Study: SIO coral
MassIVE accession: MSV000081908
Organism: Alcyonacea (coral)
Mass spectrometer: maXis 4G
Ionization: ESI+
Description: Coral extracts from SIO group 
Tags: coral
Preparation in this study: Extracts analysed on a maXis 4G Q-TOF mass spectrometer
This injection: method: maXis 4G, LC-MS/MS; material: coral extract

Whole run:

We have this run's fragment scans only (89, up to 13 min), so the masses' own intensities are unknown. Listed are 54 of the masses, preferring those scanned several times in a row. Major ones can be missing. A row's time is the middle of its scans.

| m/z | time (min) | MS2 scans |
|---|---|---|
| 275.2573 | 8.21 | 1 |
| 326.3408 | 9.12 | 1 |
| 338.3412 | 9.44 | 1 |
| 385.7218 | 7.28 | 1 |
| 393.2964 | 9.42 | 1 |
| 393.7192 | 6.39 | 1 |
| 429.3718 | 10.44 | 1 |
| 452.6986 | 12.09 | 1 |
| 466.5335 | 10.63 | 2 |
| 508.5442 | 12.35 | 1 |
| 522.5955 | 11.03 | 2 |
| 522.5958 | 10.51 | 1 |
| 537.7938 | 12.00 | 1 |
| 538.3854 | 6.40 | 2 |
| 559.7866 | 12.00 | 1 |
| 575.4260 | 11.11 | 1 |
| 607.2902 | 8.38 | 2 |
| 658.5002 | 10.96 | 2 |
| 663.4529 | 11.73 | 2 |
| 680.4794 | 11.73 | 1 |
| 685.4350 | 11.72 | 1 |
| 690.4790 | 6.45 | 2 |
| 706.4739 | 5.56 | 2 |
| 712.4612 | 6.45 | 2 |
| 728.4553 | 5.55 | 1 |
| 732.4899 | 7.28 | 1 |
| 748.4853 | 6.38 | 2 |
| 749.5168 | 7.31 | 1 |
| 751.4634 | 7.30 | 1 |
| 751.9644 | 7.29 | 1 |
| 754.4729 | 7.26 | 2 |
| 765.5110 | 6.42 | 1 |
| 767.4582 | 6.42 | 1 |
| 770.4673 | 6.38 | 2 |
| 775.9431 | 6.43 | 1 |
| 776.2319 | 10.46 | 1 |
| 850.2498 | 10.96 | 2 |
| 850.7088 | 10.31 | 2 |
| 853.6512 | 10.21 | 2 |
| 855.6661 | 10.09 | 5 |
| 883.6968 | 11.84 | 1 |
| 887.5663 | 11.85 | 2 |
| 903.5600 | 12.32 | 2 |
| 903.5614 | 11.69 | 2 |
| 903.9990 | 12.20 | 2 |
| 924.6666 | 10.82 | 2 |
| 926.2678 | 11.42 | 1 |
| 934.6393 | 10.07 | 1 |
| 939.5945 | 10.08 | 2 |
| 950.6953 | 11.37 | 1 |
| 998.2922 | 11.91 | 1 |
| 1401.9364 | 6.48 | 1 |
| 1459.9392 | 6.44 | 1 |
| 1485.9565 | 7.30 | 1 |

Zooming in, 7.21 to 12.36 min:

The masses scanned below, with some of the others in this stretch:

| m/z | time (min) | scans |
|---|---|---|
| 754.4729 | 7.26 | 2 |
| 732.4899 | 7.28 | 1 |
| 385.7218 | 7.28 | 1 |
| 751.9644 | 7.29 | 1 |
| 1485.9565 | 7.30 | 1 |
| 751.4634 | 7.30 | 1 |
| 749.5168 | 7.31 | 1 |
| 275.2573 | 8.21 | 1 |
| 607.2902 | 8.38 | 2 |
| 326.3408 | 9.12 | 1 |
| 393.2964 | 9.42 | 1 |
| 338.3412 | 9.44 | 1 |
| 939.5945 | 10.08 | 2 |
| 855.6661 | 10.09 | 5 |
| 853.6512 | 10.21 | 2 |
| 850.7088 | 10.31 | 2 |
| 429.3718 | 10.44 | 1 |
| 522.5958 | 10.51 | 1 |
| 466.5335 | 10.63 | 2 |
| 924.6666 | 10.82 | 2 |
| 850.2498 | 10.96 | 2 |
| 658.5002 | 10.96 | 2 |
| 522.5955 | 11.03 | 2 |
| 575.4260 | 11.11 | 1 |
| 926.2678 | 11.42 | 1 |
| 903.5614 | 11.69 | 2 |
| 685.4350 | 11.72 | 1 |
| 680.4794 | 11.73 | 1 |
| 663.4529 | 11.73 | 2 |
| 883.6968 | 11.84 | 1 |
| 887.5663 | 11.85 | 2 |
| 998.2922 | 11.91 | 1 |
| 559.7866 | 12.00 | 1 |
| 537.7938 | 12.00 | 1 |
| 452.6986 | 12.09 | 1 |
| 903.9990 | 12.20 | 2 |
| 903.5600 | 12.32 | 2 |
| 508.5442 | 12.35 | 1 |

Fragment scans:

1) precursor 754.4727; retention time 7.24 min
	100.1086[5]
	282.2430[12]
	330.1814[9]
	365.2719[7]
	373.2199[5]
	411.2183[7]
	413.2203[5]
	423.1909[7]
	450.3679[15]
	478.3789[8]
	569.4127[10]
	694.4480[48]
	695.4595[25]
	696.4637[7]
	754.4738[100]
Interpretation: Likely formula C39H65N5O8 ([M+Na]+, ion C39H65N5NaO8+). (p = 0.72).
Candidates for C39H65N5O8 [M+Na]+, with the chance of each: Microcolin B, CCCCC(C)CC(C)C(=O)N(C)C(CC(C)C)C(=O)NC(C(=O)N(C)C(C(=O)N1CCCC1C(=O)N1C(=O)C=CC1C)C(C)C)C(C)OC(C)=O, p=0.16 | CCCCC(C)CC(C)C(=O)N(C)C(CC(C)C)C(=O)NC(=O)C(C(C)OC(C)=O)N(C)C(C(=O)N1CCCC1C(=O)N1C(=O)C=CC1C)C(C)C, p=0.04 | not listed, p=0.80
Annotated peaks: 282.2430 C17H32NO2+ | 365.2719 C25H35NO+• | 478.3789 C31H48N3O+ | 694.4480 C37H61N5NaO6+ loss of C2H4O2 | 754.4738 C39H65N5NaO8+ precursor

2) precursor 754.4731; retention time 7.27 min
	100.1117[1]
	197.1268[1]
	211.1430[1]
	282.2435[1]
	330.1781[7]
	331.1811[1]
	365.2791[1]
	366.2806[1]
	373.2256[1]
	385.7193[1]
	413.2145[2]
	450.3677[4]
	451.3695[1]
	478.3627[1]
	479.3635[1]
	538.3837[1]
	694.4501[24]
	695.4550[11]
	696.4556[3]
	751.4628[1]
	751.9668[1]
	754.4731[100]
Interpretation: Likely formula C39H65N5O8 ([M+Na]+, ion C39H65N5NaO8+). (p = 0.90). Class: Peptidomimetics. Another ion of the same compound would help confirm this.
Annotated peaks: 100.1117 C6H14N+ | 211.1430 C11H19N2O2+ | 330.1781 C16H25N3NaO3+ | 694.4501 C37H61N5NaO6+ loss of C2H4O2 | 754.4731 C39H65N5NaO8+ precursor

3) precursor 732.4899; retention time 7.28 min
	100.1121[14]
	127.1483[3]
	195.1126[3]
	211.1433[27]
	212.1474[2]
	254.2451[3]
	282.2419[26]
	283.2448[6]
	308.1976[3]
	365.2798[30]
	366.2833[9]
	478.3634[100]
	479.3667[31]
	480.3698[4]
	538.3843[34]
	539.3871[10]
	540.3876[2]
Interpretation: Comes out with scan 1, and the two masses fit one molecule, C39H65N5O8, as [M+Na]+ there and [M+H]+ here. [M+H]+ of C39H65N5O8; a weak lead is Microcolin B, CCCCC(C)CC(C)C(=O)N(C)C(CC(C)C)C(=O)NC(C(=O)N(C)C(C(=O)N1CCCC1C(=O)N1C(=O)C=CC1C)C(C)C)C(C)OC(C)=O or something close to it. (p = 0.54). Class: Peptidomimetics.
Annotated peaks: 100.1121 C6H14N+ | 211.1433 C11H19N2O2+ | 282.2419 C17H32NO2+ | 365.2798 C21H37N2O3+ | 478.3634 C27H48N3O4+ | 538.3843 C29H52N3O6+ loss of C10H14N2O2

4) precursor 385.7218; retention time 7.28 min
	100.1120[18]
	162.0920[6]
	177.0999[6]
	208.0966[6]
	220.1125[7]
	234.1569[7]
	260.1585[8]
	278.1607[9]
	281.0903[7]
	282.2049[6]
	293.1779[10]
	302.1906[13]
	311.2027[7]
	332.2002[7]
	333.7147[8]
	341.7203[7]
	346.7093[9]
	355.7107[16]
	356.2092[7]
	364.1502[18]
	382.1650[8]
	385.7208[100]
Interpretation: Precursor loses CH2O to 355.7107. By mass alone: 100.1120 C6H14N+.

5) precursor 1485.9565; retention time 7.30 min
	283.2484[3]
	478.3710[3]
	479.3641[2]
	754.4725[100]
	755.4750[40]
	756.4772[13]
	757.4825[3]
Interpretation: Appears at about the same time as scan 3, and the two masses fit one molecule, C39H65N5O8, as [M+H]+ there and [2M+Na]+ here. The ion is then C78H130N10NaO16+.

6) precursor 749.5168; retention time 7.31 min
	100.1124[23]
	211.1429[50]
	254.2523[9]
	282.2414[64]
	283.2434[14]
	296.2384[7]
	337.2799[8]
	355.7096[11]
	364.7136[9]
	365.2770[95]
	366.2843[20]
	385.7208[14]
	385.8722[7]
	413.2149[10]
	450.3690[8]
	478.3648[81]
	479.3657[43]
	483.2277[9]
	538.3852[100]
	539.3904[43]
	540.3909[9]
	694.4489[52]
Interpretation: Appears at about the same time as scan 3, and together they fit one molecule, C39H65N5O8, as [M+H]+ there and [M+NH4]+ here. So this ion is probably C39H69N6O8+.
Candidates for C39H65N5O8 [M+NH4]+, with the chance of each: Microcolin B, CCCCC(C)CC(C)C(=O)N(C)C(CC(C)C)C(=O)NC(C(=O)N(C)C(C(=O)N1CCCC1C(=O)N1C(=O)C=CC1C)C(C)C)C(C)OC(C)=O, p=0.34 | CCCCC(C)CC(C)C(=O)N(C)C(CC(C)C)C(=O)NC(=O)C(C(C)OC(C)=O)N(C)C(C(=O)N1CCCC1C(=O)N1C(=O)C=CC1C)C(C)C, p=0.04 | not listed, p=0.62
Annotated peaks: 100.1124 C6H14N+ | 211.1429 C11H19N2O2+ | 282.2414 C17H32NO2+ | 337.2799 C15H37N4O4+

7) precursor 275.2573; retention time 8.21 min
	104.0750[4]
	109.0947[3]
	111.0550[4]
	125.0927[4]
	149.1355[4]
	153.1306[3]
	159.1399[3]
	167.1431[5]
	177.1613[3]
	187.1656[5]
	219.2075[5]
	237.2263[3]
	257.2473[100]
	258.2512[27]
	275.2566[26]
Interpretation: Ion formula C16H35O3+; adduct and structure open. Another ion of the same compound would help confirm this. (p = 0.92).
Annotated peaks: 257.2473 C16H33O2+ loss of H2O | 275.2566 C16H35O3+ precursor

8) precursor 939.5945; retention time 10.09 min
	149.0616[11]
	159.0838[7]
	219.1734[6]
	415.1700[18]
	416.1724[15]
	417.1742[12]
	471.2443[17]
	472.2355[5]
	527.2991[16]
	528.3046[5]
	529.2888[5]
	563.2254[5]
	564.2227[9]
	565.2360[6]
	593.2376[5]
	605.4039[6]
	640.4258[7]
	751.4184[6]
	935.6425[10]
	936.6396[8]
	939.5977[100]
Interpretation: [M+Na]+ of C56H84O10; a weak lead is CC(C)(C)c1cc(CCC(=O)OCC(CO)(COC(=O)CCc2cc(C(C)(C)C)c(O)c(C(C)(C)C)c2)COC(=O)CCc2cc(C(C)(C)C)c(O)c(C(C)(C)C)c2)cc(C(C)(C)C)c1O or something close to it. This scan alone may not settle the call. (p = 0.51).
Candidates for C56H84O10 [M+Na]+, with the chance of each: CC(C)(C)c1cc(CCC(=O)OCC(CO)(COC(=O)CCc2cc(C(C)(C)C)c(O)c(C(C)(C)C)c2)COC(=O)CCc2cc(C(C)(C)C)c(O)c(C(C)(C)C)c2)cc(C(C)(C)C)c1O, p=0.31 | COCC(COC(=O)CCc1cc(C(C)C)c(O)c(C(C)(C)C)c1)(COC(=O)CCc1cc(C(C)(C)C)c(O)c(C(C)(C)C)c1)COC(=O)CCc1cc(C(C)(C)C)c(O)c(C(C)(C)C)c1, p=0.05 | not listed, p=0.64
Annotated peaks: 219.1734 C15H23O+ | 417.1742 C19H29O10+ | 529.2888 C32H42NaO5+ | 565.2360 C30H38NaO9+ | 593.2376 C33H37O10+ | 605.4039 C35H57O8+ | 751.4184 C45H60NaO8+ loss of C11H24O2 | 939.5977 C56H84NaO10+ precursor

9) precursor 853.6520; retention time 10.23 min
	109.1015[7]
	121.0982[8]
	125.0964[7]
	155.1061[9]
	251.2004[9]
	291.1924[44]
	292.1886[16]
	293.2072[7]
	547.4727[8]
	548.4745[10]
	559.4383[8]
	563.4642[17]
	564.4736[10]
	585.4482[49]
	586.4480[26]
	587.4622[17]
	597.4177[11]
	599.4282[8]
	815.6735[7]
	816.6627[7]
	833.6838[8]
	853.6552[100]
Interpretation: By mass alone: 125.0964 C8H13O+, 109.1015 C8H13+.

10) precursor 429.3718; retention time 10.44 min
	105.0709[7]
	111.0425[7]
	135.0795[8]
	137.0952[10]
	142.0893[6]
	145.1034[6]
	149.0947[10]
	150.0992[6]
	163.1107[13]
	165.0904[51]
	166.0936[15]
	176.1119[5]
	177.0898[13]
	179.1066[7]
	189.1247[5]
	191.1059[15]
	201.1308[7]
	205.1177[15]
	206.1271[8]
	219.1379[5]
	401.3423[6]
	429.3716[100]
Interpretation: Ion formula C29H49O2+; adduct and structure open. (p = 0.99).
Annotated peaks: 135.0795 C9H11O+ | 137.0952 C9H13O+ | 149.0947 C10H13O+ | 163.1107 C11H15O+ | 165.0904 C10H13O2+ | 177.0898 C11H13O2+ | 179.1066 C11H15O2+ | 191.1059 C12H15O2+ | 219.1379 C14H19O2+ | 401.3423 C27H45O2+ loss of C2H4 | 429.3716 C29H49O2+ precursor

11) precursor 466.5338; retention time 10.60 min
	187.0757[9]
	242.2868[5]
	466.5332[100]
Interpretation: Ion formula C32H68N+; adduct and structure open. This scan alone may not settle the call.

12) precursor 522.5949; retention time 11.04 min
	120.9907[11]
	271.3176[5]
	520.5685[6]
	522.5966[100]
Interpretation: Ion formula probably C36H76N+.

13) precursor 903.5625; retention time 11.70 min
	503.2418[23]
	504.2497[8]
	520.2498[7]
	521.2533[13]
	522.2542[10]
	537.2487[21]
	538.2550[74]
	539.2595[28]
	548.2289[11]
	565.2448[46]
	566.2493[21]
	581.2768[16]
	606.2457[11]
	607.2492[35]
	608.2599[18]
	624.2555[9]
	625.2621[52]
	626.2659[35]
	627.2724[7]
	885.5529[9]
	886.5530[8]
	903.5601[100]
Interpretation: Ion formula probably C55H75N4O7+. This spectrum alone may not be enough to confirm it. (p = 0.66).
Candidates for C55H74N4O7 [M+H]+, with the chance of each: C=Cc1c(C)c2cc3nc(c4c5nc(cc6[nH]c(cc1[nH]2)c(C)c6CC)C(C)=C5C(=O)OC4(O)C(=O)OC)C(CCC(=O)OCC=C(C)CCCC(C)CCCC(C)CCCC(C)C)C3C, p=0.11 | not listed, p=0.89
Annotated peaks: 522.2542 C38H34O2+• | 537.2487 C32H33N4O4+ | 548.2289 C34H32N2O5+• | 565.2448 C33H33N4O5+ | 581.2768 C34H37N4O5+ | 606.2457 C37H36NO7+ | 608.2599 C37H38NO7+ | 624.2555 C35H36N4O7+• | 625.2621 C35H37N4O7+ | 885.5529 C55H73N4O6+ loss of H2O | 886.5530 C55H74N4O6+• | 903.5601 C55H75N4O7+ precursor

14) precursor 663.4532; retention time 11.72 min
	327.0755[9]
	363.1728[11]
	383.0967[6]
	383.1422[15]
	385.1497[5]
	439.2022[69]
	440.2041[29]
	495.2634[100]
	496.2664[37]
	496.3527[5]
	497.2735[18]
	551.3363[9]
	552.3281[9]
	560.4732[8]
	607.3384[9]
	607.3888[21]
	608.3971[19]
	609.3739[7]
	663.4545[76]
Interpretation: [M+H]+ of C42H63O4P, probably Tris(2,4-di-tert-butylphenyl)phosphate, CC(C)(C)c1ccc(OP(=O)(Oc2ccc(C(C)(C)C)cc2C(C)(C)C)Oc2ccc(C(C)(C)C)cc2C(C)(C)C)c(C(C)(C)C)c1. (p = 0.80). Class: Organic phosphoric acids and derivatives.
Candidates for C42H63O4P [M+H]+, with the chance of each: Tris(2,4-di-tert-butylphenyl)phosphate, CC(C)(C)c1ccc(OP(=O)(Oc2ccc(C(C)(C)C)cc2C(C)(C)C)Oc2ccc(C(C)(C)C)cc2C(C)(C)C)c(C(C)(C)C)c1, p=0.80 | not listed, p=0.20
Annotated peaks: 327.0755 C18H16O4P+ | 363.1728 C27H23O+ | 439.2022 C26H32O4P+ | 495.2634 C30H40O4P+ loss of C12H24 | 607.3888 C38H56O4P+ loss of C4H8 | 608.3971 C38H57O4P+• | 663.4545 C42H64O4P+ precursor

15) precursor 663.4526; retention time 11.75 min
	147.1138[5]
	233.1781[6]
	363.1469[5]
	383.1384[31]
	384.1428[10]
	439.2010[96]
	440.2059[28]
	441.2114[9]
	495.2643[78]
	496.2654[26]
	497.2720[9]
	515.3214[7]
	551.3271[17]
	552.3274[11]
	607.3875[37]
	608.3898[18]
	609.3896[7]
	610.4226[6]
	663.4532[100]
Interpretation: [M+H]+ of Tris(2,4-di-tert-butylphenyl)phosphate (C42H63O4P); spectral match. CC(C)(C)c1ccc(OP(=O)(Oc2ccc(C(C)(C)C)cc2C(C)(C)C)Oc2ccc(C(C)(C)C)cc2C(C)(C)C)c(C(C)(C)C)c1. (Organic acids and derivatives > Organic phosphoric acids and derivatives).
Annotated peaks: 383.1384 C22H24O4P+ | 439.2010 C26H32O4P+ | 495.2643 C30H40O4P+ loss of C12H24 | 551.3271 C34H48O4P+ loss of C8H16 | 607.3875 C38H56O4P+ loss of C4H8 | 663.4532 C42H64O4P+ precursor

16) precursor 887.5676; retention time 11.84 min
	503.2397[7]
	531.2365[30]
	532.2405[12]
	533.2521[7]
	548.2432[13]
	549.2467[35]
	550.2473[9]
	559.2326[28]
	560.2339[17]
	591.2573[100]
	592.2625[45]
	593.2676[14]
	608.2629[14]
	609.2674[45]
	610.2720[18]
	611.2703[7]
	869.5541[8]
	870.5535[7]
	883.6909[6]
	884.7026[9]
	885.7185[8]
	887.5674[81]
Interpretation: Ion formula probably C55H75N4O6+. This scan alone may not settle the call. (p = 0.68).
Candidates for C55H74N4O6 [M+H]+, with the chance of each: Bacteriochlorophyll B, CC=C1c2cc3[nH]c4c(c3C)C(=O)C(C(=O)OC)c4c3nc(cc4[nH]c(cc(n2)C1C)c(C(C)=O)c4C)C(C)C3CCC(=O)OCC=C(C)CCCC(C)CCCC(C)CCCC(C)C, p=0.24 | C=Cc1c2[nH]c(c1C)C=C1NC(=C3c4[nH]c(c(C)c4C(=O)C3C(=O)OC)C=c3[nH]c(c(C=O)c3CC)=C2)C(CCC(=O)OCC=C(C)CCCC(C)CCCC(C)CCCC(C)C)C1C, p=0.03 | not listed, p=0.73
Annotated peaks: 503.2397 C31H35O6+ | 531.2365 C33H31N4O3+ | 533.2521 C33H33N4O3+ | 548.2432 C35H34NO5+ | 549.2467 C33H33N4O4+ | 559.2326 C34H31N4O4+ | 591.2573 C35H35N4O5+ | 608.2629 C35H36N4O6+• | 609.2674 C35H37N4O6+ | 869.5541 C55H73N4O5+ loss of H2O | 887.5674 C55H75N4O6+ precursor

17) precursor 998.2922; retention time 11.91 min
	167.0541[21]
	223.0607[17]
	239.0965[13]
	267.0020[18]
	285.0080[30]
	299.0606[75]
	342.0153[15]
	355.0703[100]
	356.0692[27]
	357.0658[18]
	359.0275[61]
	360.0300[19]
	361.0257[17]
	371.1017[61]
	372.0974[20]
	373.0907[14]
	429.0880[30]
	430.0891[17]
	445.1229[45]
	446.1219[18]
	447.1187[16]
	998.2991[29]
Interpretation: Reads as siloxane background ion. (p = 0.95)

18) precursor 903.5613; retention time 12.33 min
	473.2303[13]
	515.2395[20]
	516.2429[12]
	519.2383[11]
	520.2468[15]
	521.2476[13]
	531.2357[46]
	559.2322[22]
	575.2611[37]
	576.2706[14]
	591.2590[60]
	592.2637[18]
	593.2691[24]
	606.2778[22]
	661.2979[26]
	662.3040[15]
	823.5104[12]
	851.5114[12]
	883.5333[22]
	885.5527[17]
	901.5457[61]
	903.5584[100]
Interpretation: Ion formula probably C55H75N4O7+. This spectrum alone may not be enough to confirm it. (p = 0.66).
Annotated peaks: 515.2395 C32H35O6+ | 520.2468 C34H34NO4+ | 521.2476 C29H35N3O6+• | 559.2322 C34H31N4O4+ | 591.2590 C35H35N4O5+ | 661.2979 C39H41N4O6+ | 851.5114 C54H67N4O5+ | 885.5527 C55H73N4O6+ loss of H2O | 903.5584 C55H75N4O7+ precursor

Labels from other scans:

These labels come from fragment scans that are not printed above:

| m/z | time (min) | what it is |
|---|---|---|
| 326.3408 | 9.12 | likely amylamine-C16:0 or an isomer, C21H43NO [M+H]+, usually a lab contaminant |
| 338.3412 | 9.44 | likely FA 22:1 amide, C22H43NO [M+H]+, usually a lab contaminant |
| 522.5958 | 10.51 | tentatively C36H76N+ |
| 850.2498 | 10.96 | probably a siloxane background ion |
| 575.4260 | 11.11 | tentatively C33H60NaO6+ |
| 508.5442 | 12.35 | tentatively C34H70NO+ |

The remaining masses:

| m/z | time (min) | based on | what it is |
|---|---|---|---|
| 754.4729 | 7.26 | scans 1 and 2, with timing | probably [M+Na]+ of the molecule that gives 732.4899 (tentatively Microcolin B or an isomer) |
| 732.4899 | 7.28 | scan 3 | tentatively Microcolin B or an isomer, C39H65N5O8 [M+H]+ |
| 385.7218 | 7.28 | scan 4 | unlabelled |
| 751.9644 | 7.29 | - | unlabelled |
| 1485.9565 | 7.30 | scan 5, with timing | probably [2M+Na]+ of the molecule that gives 732.4899 (tentatively Microcolin B or an isomer) |
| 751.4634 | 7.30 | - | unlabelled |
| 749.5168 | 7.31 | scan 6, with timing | probably [M+NH4]+ of the molecule that gives 732.4899 (tentatively Microcolin B or an isomer) |
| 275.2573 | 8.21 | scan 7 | probably C16H35O3+ |
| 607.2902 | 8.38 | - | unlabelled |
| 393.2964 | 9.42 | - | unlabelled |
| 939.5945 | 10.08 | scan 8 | tentatively CC(C)(C)c1cc(CCC(=O)OCC(CO)(COC(=O)CCc2cc(C(C)(C)C)c(O)c(C(C)(C)C)c2)COC(=O)CCc2cc(C(C)(C)C)c(O)c(C(C)(C)C)c2)cc(C(C)(C)C)c1O or an isomer, C56H84O10 [M+Na]+, usually a lab contaminant |
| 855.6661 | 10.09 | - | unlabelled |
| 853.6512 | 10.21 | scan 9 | unlabelled |
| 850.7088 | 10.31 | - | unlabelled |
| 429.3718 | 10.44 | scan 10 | C29H49O2+ |
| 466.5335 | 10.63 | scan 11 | probably C32H68N+ |
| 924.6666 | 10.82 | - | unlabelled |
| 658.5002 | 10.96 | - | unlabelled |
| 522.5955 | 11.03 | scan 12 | tentatively C36H76N+ |
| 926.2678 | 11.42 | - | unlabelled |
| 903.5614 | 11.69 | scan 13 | tentatively C55H75N4O7+ |
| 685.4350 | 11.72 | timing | probably [M+Na]+ of the molecule that gives 663.4529 (likely Tris(2,4-di-tert-butylphenyl)phosphate), usually a lab contaminant |
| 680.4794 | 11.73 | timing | probably [M+NH4]+ of the molecule that gives 663.4529 (likely Tris(2,4-di-tert-butylphenyl)phosphate), usually a lab contaminant |
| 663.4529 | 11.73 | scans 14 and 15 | likely Tris(2,4-di-tert-butylphenyl)phosphate, C42H63O4P [M+H]+, usually a lab contaminant |
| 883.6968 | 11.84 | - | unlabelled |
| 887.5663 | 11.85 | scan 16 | tentatively C55H75N4O6+ |
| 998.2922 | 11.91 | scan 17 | probably a siloxane background ion |
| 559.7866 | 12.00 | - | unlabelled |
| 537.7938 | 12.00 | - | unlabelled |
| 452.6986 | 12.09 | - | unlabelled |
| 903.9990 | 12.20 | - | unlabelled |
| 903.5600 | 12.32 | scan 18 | tentatively C55H75N4O7+ |

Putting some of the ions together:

- At 7.28 min, 4 masses probably come from one molecule, tentatively Microcolin B or an isomer (C39H65N5O8): 732.4899 [M+H]+, 754.4729 [M+Na]+, 749.5168 [M+NH4]+ and 1485.9565 [2M+Na]+.
- At 11.73 min, 3 masses probably come from one molecule, likely Tris(2,4-di-tert-butylphenyl)phosphate (C42H63O4P), usually a lab contaminant: 663.4529 [M+H]+, 685.4350 [M+Na]+ and 680.4794 [M+NH4]+.